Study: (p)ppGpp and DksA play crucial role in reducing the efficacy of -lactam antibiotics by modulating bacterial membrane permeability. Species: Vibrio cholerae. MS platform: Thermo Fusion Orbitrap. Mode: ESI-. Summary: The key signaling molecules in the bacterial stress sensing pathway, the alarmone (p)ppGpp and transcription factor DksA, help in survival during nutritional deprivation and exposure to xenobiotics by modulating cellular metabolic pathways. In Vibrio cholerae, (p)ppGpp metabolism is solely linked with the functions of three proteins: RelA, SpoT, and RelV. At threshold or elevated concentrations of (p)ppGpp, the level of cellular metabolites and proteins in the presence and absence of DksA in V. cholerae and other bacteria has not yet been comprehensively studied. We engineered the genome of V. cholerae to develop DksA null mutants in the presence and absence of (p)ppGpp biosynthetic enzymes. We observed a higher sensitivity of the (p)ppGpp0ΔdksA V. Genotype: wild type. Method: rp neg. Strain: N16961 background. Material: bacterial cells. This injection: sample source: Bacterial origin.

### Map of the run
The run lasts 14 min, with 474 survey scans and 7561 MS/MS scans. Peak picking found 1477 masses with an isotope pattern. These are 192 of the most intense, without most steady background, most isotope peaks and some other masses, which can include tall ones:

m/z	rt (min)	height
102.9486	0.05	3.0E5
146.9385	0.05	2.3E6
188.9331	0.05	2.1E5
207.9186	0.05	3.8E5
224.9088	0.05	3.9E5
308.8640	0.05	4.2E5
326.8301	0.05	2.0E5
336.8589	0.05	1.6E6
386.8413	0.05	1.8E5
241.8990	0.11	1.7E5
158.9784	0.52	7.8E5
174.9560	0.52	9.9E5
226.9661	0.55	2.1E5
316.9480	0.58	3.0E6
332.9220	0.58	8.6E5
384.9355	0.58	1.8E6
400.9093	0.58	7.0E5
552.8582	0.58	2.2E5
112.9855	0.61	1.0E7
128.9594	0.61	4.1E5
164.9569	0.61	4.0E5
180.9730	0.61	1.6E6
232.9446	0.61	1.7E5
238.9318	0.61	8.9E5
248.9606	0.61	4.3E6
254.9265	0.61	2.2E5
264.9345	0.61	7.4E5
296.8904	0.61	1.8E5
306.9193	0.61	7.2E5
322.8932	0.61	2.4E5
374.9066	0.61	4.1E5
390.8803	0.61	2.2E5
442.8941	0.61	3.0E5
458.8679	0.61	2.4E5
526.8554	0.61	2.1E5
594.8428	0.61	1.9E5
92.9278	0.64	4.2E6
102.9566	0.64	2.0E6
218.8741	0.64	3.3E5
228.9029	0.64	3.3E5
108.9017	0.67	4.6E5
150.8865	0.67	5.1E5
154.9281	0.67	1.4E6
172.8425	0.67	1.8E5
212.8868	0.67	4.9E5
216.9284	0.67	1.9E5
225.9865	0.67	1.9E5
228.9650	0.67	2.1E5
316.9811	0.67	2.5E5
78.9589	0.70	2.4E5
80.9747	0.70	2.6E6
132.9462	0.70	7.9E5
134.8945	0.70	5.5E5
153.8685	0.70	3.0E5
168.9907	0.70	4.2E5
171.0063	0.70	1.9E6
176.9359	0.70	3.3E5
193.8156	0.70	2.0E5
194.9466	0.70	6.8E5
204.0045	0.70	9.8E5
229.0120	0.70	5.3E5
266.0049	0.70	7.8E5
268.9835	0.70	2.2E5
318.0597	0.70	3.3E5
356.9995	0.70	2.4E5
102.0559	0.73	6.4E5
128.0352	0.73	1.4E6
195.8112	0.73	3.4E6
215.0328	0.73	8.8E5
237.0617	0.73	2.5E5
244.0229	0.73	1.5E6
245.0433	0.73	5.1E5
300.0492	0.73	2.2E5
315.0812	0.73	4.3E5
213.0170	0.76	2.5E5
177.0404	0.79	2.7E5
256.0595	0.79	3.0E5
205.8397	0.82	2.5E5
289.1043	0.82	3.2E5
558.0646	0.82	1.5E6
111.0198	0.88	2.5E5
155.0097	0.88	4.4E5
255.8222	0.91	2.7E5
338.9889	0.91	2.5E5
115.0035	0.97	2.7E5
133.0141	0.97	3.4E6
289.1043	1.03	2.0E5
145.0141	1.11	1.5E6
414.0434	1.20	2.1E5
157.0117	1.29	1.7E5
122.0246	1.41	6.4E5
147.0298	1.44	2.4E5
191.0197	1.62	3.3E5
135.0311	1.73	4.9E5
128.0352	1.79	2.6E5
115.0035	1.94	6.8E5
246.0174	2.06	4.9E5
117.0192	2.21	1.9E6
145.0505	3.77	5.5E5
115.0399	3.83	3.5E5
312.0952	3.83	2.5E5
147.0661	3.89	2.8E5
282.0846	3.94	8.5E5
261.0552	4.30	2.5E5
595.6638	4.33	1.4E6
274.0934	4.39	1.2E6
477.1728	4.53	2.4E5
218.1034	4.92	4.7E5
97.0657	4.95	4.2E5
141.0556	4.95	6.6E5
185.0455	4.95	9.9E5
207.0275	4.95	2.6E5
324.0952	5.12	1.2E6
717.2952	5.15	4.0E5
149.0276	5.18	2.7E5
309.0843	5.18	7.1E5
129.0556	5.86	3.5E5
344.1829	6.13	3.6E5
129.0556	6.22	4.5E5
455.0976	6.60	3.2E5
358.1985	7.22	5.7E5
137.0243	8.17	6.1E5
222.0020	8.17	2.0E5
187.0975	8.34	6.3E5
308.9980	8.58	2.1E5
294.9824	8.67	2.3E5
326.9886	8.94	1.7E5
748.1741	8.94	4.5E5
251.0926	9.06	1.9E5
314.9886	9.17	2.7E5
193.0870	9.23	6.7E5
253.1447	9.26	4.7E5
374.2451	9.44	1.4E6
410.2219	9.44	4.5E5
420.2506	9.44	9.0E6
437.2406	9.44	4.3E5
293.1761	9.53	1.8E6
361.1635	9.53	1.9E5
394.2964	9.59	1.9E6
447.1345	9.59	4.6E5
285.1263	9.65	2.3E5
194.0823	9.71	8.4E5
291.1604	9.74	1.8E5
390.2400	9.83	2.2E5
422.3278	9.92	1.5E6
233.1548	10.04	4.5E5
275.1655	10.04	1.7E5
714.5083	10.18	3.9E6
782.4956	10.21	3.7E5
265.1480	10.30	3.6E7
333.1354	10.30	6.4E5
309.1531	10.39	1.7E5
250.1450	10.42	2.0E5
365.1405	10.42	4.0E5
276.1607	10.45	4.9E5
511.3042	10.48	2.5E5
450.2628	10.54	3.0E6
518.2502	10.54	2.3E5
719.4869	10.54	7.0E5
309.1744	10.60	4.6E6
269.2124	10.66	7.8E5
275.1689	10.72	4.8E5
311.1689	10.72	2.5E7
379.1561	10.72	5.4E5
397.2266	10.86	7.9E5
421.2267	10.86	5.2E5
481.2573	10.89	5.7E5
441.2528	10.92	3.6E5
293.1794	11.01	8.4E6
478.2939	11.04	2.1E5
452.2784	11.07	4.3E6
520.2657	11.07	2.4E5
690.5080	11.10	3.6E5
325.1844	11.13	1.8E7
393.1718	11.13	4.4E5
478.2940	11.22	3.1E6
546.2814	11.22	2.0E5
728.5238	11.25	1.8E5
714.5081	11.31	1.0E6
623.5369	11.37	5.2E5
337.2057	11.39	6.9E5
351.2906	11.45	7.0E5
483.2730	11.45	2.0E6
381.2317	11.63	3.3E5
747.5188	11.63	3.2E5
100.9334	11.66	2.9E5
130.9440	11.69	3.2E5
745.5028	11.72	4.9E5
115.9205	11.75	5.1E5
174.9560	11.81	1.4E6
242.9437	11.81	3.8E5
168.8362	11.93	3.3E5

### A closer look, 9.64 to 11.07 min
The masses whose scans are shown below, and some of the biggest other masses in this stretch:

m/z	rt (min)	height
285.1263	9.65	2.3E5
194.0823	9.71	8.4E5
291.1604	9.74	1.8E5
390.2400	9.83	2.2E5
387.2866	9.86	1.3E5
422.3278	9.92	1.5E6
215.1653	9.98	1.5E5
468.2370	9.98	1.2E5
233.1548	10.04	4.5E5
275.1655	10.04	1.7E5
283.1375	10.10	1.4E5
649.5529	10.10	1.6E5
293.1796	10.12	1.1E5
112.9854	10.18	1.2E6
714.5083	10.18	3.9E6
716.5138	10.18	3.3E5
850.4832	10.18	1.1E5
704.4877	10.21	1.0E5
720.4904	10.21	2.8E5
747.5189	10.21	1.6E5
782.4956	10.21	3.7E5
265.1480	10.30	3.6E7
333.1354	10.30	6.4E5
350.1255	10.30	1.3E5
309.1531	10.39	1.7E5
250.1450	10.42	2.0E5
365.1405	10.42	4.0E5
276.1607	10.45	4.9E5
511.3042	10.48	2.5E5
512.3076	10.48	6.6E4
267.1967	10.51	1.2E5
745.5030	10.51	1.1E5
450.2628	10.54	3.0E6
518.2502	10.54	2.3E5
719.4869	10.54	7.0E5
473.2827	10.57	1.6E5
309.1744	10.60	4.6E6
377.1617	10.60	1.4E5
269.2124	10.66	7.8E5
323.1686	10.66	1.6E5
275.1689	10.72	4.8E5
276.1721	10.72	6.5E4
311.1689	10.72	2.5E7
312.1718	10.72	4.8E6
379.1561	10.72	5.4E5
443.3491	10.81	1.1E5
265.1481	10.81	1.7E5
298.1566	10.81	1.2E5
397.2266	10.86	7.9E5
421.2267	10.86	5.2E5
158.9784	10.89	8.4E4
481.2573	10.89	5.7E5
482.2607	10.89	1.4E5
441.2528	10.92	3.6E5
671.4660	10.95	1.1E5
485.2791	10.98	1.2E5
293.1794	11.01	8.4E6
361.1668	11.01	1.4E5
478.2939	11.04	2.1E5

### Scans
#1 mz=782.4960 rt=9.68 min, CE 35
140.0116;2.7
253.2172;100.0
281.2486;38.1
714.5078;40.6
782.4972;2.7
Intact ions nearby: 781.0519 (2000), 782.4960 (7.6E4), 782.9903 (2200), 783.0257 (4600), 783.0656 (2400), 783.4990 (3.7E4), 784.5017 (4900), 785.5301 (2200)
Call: Ion formula probably C40H74NNaO10P-. This ion alone may not settle the call. Estimated probability 0.53.
Peak formulas, by exact mass:
782.4972: C40H74NNaO10P- precursor
714.5078: C39H73NO8P- loss of CHNaO2
281.2486: C18H33O2-
253.2172: C16H29O2-

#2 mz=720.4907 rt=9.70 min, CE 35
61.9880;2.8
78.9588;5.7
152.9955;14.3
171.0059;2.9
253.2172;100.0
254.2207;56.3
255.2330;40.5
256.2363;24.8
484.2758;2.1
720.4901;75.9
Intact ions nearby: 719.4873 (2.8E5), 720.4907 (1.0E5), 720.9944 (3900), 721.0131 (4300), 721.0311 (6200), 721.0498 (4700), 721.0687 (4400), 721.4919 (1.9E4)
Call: Ion formula probably C38H72O10P-.

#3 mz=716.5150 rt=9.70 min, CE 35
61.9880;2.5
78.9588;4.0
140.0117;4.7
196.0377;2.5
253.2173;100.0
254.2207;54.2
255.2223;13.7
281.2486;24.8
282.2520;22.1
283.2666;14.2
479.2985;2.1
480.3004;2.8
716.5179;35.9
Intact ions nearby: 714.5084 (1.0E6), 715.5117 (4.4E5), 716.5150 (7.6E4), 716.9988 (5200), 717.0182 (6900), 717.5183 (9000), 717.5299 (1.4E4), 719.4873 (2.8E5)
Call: Probably PE 34:2, C39H74NO8P, as [M-H]-. The selected precursor is its M+2 isotope peak. Estimated probability 0.74.

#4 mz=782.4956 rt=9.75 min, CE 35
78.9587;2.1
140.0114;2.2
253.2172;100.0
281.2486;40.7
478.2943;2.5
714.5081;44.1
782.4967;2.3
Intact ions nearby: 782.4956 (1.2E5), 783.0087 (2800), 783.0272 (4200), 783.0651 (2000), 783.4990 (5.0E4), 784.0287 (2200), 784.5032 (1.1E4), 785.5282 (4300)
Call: Probably PE 34:2, C39H74NO8P, as [M-H+HCOONa]-. This ion alone may not settle the call. Estimated probability 0.74.
Peak formulas, by exact mass:
782.4967: C40H74NNaO10P- precursor
714.5081: C39H73NO8P- loss of CHNaO2
281.2486: C18H33O2-
253.2172: C16H29O2-

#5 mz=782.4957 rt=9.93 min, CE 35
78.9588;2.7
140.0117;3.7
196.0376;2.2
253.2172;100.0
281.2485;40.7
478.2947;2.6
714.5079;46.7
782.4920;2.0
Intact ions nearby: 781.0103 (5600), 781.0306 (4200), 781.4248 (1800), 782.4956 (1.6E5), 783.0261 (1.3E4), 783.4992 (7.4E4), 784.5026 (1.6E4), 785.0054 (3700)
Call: Ion formula probably C40H74NNaO10P-. This ion alone may not settle the call. Estimated probability 0.51.
Peak formulas, by exact mass:
782.4920: C40H74NNaO10P- precursor
714.5079: C39H73NO8P- loss of CHNaO2
281.2485: C18H33O2-
253.2172: C16H29O2-

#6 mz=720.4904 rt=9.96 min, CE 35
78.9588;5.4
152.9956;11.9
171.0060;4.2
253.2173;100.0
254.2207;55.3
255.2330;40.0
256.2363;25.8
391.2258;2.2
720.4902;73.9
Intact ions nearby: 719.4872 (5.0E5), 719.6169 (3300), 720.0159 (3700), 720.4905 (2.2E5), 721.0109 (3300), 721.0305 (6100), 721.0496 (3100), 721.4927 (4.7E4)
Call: Ion formula probably C38H72O10P-.

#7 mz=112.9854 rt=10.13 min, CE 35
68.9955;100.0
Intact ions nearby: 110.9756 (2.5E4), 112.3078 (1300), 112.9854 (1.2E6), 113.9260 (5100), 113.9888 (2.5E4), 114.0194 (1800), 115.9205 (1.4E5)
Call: [M-H]- of C2HF3O2, probably Trifluoroacetic acid, O=C(O)C(F)(F)F. Estimated probability 0.81. Likely class: Carboxylic acids and derivatives.
Possible structures for C2HF3O2 [M-H]- (probability):
0.81 Trifluoroacetic acid, O=C(O)C(F)(F)F
0.19 something else
Peak formulas, by exact mass:
68.9955: CF3- loss of CO2

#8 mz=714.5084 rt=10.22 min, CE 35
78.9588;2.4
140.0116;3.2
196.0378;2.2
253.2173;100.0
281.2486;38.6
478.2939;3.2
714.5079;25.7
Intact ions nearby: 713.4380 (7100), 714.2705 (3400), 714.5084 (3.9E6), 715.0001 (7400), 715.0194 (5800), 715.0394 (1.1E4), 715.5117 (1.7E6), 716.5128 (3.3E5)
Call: This mass peaks at the same time as that of scan 4, and together they fit one molecule, C39H74NO8P, as [M-H+HCOONa]- there and [M-H]- here. PE 16:1_18:1, C39H74NO8P, [M-H]-; phosphatidylethanolamine by its class-specific fragments.
Peak formulas, by exact mass:
714.5079: C39H73NO8P- precursor
281.2486: C18H33O2-
253.2173: C16H29O2-

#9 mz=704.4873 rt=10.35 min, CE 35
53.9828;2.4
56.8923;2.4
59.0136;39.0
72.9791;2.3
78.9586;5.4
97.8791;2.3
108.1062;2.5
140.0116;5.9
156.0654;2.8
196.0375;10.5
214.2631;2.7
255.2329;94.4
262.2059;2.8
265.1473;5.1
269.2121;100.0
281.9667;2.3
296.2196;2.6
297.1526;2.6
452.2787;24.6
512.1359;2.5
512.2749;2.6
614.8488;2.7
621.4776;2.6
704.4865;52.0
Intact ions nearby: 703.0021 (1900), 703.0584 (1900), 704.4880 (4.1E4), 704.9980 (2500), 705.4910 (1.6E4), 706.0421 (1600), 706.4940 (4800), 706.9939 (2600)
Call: A weak lead: PE 32:1;O, C37H72NO9P, [M-H]-. Estimated probability 0.62.
Peak formulas, by exact mass:
704.4865: C37H71NO9P- precursor
452.2787: C21H43NO7P-
269.2121: C16H29O3-
255.2329: C16H31O2-
196.0375: C5H11NO5P-
140.0116: C2H7NO4P-
78.9586: O3P-
59.0136: C2H3O2-

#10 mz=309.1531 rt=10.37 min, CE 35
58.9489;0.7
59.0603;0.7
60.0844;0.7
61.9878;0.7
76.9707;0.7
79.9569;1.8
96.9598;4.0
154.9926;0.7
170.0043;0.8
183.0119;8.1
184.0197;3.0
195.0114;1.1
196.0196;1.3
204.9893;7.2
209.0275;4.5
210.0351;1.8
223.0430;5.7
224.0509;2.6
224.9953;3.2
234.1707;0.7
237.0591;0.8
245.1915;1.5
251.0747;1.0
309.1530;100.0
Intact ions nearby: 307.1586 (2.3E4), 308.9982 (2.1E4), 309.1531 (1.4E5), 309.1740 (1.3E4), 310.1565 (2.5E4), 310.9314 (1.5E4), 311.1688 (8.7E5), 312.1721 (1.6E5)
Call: Likely formula C17H26O3S ([M-H]-, ion C17H25O3S-). Estimated probability 0.97.
Possible structures for C17H26O3S [M-H]- (probability):
0.40 CCCCCCC1CCC(C)c2ccc(S(=O)(=O)O)cc21
0.04 CCCCCCC1CCC(C)c2cc(S(=O)(=O)O)ccc21 (in silico)
0.56 something else
Peak formulas, by exact mass:
309.1530: C17H25O3S- precursor
251.0747: C13H15O3S- loss of C4H10
245.1915: C17H25O- loss of O2S
237.0591: C12H13O3S- loss of C5H12
224.0509: C11H12O3S-•
223.0430: C11H11O3S- loss of C6H14
210.0351: C10H10O3S-•
209.0275: C10H9O3S-
196.0196: C9H8O3S-•
195.0114: C9H7O3S-
184.0197: C8H8O3S-•
183.0119: C8H7O3S-
170.0043: C7H6O3S-•
76.9707: CHO2S-

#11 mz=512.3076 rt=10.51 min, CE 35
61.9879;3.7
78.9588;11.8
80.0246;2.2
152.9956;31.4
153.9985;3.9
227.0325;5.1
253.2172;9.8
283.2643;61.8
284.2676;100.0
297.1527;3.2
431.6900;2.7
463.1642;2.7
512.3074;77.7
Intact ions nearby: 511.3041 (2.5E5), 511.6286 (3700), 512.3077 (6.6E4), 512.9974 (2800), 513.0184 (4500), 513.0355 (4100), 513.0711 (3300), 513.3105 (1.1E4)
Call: The ion is C24H48O9P-. Estimated probability 0.98. Likely class: Glycerophospholipids. The selected precursor is its M+1 isotope peak.

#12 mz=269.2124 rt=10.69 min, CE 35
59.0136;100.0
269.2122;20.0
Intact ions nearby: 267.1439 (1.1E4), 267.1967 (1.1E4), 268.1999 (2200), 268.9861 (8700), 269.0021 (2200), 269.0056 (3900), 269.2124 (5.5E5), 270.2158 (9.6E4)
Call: The ion is C16H29O3-. Estimated probability 0.95.
Peak formulas, by exact mass:
269.2122: C16H29O3- precursor
59.0136: C2H3O2-

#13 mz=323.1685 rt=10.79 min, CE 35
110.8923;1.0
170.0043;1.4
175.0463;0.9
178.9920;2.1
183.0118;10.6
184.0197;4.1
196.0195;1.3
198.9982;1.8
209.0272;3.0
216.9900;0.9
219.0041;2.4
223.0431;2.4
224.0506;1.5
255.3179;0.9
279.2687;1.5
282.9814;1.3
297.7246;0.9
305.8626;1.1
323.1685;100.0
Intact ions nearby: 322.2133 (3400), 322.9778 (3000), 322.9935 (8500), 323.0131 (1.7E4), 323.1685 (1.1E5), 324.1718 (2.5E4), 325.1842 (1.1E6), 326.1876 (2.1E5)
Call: Ion formula probably C18H27O3S-. Estimated probability 0.90.
Peak formulas, by exact mass:
323.1685: C18H27O3S- precursor
224.0506: C11H12O3S-•
223.0431: C11H11O3S-
209.0272: C10H9O3S-
196.0195: C9H8O3S-•
184.0197: C8H8O3S-•
183.0118: C8H7O3S-
170.0043: C7H6O3S-•

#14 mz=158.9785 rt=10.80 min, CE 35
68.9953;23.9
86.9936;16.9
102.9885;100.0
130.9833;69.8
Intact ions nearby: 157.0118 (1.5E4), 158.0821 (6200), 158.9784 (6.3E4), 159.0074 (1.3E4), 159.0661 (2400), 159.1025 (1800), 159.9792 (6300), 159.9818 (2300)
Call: Reads as magnesium adduct ion (MgC3H3O6-). Estimated probability 0.86.

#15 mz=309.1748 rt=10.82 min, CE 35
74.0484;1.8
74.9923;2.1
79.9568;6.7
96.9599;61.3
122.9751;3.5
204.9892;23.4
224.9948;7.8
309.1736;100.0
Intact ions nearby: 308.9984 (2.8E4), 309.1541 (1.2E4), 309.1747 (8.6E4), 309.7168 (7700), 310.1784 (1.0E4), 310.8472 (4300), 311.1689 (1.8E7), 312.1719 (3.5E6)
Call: Likely C12-ae1s (tentative), CCCCCCCCCCCCOCCOS(=O)(=O)O or a close isomer (C14H30O5S, [M-H]-). Estimated probability 0.78. Likely class: Organic sulfuric acids and derivatives.
Peak formulas, by exact mass:
309.1736: C14H29O5S- precursor
122.9751: C2H3O4S-
96.9599: HO4S-

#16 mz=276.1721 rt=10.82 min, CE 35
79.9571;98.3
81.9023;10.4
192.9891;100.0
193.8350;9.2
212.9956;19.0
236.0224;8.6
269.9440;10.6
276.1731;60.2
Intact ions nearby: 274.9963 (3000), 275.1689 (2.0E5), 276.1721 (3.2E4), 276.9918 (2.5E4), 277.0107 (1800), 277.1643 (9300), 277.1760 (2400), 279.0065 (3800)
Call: The ion is C14H27O3S-. The selected precursor is its M+1 isotope peak.

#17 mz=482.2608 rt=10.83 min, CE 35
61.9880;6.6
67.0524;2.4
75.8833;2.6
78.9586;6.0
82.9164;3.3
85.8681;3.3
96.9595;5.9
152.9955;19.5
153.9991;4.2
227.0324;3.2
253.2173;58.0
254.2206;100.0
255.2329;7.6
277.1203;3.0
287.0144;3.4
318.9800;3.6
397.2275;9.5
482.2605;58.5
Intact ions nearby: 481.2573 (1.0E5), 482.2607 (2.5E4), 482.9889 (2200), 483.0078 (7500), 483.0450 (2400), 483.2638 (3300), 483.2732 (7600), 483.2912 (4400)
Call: The ion is C22H42O9P-. The selected precursor is its M+1 isotope peak.

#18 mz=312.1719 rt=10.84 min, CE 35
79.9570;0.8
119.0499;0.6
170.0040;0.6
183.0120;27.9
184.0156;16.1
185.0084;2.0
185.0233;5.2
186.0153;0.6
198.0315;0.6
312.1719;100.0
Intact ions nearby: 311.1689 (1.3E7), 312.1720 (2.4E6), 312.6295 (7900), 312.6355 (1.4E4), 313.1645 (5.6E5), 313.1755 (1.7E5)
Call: Likely formula C17H28O3S ([M-H]-, ion C17H27O3S-). Estimated probability 0.93. Likely class: Benzene and substituted derivatives. The selected precursor is its M+1 isotope peak.

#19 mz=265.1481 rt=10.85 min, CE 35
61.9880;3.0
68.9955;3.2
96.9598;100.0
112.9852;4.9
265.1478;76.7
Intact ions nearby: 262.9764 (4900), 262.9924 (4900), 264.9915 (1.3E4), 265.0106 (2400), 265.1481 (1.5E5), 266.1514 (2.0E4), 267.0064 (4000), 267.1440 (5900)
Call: Likely formula C12H26O4S ([M-H]-, ion C12H25O4S-). Estimated probability 0.80. Likely class: Organic sulfuric acids and derivatives. A better scan would help confirm this.
Possible structures for C12H26O4S [M-H]- (probability):
0.24 Dodecyl sulfate, CCCCCCCCCCCCOS(=O)(=O)O
0.76 something else
Peak formulas, by exact mass:
265.1478: C12H25O4S- precursor
96.9598: HO4S-

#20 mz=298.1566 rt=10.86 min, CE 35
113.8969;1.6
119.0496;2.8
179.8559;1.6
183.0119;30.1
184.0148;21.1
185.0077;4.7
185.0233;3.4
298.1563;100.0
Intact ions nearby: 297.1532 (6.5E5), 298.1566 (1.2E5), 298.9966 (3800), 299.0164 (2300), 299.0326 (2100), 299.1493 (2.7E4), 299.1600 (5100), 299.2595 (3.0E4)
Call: Likely formula C16H26O3S ([M-H]-, ion C16H25O3S-). Estimated probability 0.93. Likely class: Benzene and substituted derivatives. The selected precursor is its M+1 isotope peak.

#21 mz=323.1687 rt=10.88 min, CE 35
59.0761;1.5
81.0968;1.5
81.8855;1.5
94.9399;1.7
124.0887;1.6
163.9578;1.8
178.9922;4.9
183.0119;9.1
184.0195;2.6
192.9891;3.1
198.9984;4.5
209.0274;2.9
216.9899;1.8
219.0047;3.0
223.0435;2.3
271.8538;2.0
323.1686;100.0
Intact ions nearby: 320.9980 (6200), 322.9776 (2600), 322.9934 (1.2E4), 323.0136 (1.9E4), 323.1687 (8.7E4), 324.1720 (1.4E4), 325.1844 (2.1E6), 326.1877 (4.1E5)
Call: Ion formula probably C18H27O3S-. A better scan would help confirm this.

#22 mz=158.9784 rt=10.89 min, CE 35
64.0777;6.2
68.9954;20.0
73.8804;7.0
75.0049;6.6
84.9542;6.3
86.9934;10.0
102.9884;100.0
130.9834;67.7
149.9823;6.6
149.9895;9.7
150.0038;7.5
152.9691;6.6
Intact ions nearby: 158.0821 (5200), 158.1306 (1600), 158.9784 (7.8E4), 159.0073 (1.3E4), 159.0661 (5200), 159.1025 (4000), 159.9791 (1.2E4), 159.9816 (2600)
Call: Reads as magnesium adduct ion (MgC3H3O6-). Estimated probability 0.86.

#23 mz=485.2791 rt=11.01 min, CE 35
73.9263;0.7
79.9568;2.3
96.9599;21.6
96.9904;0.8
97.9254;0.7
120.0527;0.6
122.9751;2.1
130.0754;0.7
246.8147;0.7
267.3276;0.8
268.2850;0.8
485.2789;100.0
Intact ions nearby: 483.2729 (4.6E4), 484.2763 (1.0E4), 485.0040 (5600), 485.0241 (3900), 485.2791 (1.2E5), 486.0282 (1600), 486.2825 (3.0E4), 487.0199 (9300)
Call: Likely formula C22H46O9S ([M-H]-, ion C22H45O9S-). Estimated probability 0.98. Likely class: Organic sulfuric acids and derivatives.
Possible structures for C22H46O9S [M-H]- (probability):
0.51 C12-alkyl-5-ethoxy-sulfate, CCCCCCCCCCCCOCCOCCOCCOCCOCCOS(=O)(=O)O
0.49 something else
Peak formulas, by exact mass:
485.2789: C22H45O9S- precursor
122.9751: C2H3O4S-
96.9599: HO4S-

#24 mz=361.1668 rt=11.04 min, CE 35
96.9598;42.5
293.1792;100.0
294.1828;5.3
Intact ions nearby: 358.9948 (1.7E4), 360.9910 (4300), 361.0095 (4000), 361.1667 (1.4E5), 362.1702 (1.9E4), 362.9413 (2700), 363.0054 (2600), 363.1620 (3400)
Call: Likely formula C14H30O4S ([M-H+HCOONa]-, ion C15H30NaO6S-). Estimated probability 0.92. Likely class: Organic sulfuric acids and derivatives. This ion alone may not settle the call.
Peak formulas, by exact mass:
293.1792: C14H29O4S- loss of CHNaO2
96.9598: HO4S-

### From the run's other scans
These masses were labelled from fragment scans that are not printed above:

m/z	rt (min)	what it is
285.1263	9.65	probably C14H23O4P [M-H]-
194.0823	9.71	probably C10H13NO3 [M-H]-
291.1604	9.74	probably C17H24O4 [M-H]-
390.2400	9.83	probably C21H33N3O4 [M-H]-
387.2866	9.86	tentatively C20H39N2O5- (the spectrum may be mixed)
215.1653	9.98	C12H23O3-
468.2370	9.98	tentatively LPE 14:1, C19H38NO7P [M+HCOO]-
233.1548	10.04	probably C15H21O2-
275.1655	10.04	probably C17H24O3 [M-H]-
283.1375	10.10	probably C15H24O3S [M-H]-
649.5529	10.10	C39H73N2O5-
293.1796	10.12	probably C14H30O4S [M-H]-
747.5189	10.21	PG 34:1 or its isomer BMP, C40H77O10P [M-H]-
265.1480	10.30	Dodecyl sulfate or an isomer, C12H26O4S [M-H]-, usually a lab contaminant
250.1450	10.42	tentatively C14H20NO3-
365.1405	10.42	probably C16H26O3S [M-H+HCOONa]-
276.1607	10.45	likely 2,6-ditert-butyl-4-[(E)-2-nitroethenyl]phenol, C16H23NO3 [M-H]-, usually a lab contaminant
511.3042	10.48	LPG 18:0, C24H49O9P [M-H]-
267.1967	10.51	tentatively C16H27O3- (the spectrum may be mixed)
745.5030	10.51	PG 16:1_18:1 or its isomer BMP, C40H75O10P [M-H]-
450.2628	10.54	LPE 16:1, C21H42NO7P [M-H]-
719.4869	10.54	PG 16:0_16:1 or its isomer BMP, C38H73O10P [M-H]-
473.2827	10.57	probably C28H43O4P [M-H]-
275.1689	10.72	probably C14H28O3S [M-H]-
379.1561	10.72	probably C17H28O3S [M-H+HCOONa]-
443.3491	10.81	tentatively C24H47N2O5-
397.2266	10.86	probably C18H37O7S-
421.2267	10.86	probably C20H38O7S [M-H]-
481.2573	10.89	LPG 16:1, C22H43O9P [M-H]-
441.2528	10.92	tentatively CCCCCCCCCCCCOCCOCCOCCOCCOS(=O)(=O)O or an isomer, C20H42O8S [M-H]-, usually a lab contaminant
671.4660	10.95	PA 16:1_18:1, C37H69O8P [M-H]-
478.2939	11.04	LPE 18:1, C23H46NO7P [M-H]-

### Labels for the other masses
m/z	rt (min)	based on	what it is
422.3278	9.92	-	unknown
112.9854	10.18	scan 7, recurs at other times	likely Trifluoroacetic acid, C2HF3O2 [M-H]-, usually a lab contaminant (perhaps background, or a peak's tail)
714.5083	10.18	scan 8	PE 16:1_18:1, C39H74NO8P [M-H]-
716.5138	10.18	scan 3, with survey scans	probably an isotope peak of 714.5083
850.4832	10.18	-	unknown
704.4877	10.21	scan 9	tentatively PE 32:1;O, C37H72NO9P [M-H]-
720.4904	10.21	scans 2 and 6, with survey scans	probably an isotope peak of 719.4869
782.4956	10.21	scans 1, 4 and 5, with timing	probably [M-H+HCOONa]- of the molecule that gives 714.5083 (PE 16:1_18:1)
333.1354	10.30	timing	probably [M-H+HCOONa]- of the molecule that gives 265.1480 (Dodecyl sulfate or an isomer), usually a lab contaminant
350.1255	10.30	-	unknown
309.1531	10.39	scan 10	probably C17H26O3S [M-H]-
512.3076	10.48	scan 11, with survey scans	probably an isotope peak of 511.3042
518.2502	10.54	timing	probably [M-H+HCOONa]- of the molecule that gives 450.2628 (LPE 16:1)
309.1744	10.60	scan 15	likely C12-ae1s (tentative) or an isomer, C14H30O5S [M-H]-, usually a lab contaminant
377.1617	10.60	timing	probably [M-H+HCOONa]- of the molecule that gives 309.1744 (likely C12-ae1s (tentative) or an isomer), usually a lab contaminant
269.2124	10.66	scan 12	C16H29O3-
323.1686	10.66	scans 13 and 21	tentatively C18H27O3S-
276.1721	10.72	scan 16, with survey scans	probably an isotope peak of 275.1689
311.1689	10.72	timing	probably [M-H]- of the molecule that gives 379.1561 (C17H28O3S)
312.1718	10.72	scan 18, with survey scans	probably an isotope peak of 311.1689
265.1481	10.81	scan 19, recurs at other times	probably C12H26O4S [M-H]- (perhaps background, or a peak's tail)
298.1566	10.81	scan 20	perhaps an isotope peak of C16H25O3S-
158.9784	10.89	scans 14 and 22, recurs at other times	probably a magnesium adduct ion (perhaps background, or a peak's tail)
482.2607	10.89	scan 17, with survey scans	probably an isotope peak of 481.2573
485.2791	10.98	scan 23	probably C22H46O9S [M-H]-
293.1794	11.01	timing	probably [M-H]- of the molecule that gives 361.1668 (C14H30O4S)
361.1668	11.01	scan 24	probably C14H30O4S [M-H+HCOONa]-

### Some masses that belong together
- At 10.18 min, 2 masses probably come from one molecule, PE 16:1_18:1 (C39H74NO8P): 714.5083 [M-H]- and 782.4956 [M-H+HCOONa]-.
- At 10.30 min, 2 masses probably come from one molecule, Dodecyl sulfate or an isomer (C12H26O4S), usually a lab contaminant: 265.1480 [M-H]- and 333.1354 [M-H+HCOONa]-.
- At 10.54 min, 2 masses probably come from one molecule, LPE 16:1 (C21H42NO7P): 450.2628 [M-H]- and 518.2502 [M-H+HCOONa]-.
- At 10.60 min, 2 masses probably come from one molecule, likely C12-ae1s (tentative) or an isomer (C14H30O5S), usually a lab contaminant: 309.1744 [M-H]- and 377.1617 [M-H+HCOONa]-.
- At 10.72 min, 2 masses probably come from one molecule, C17H28O3S: 379.1561 [M-H+HCOONa]- and 311.1689 [M-H]-.
- At 11.01 min, 2 masses probably come from one molecule, C14H30O4S: 361.1668 [M-H+HCOONa]- and 293.1794 [M-H]-.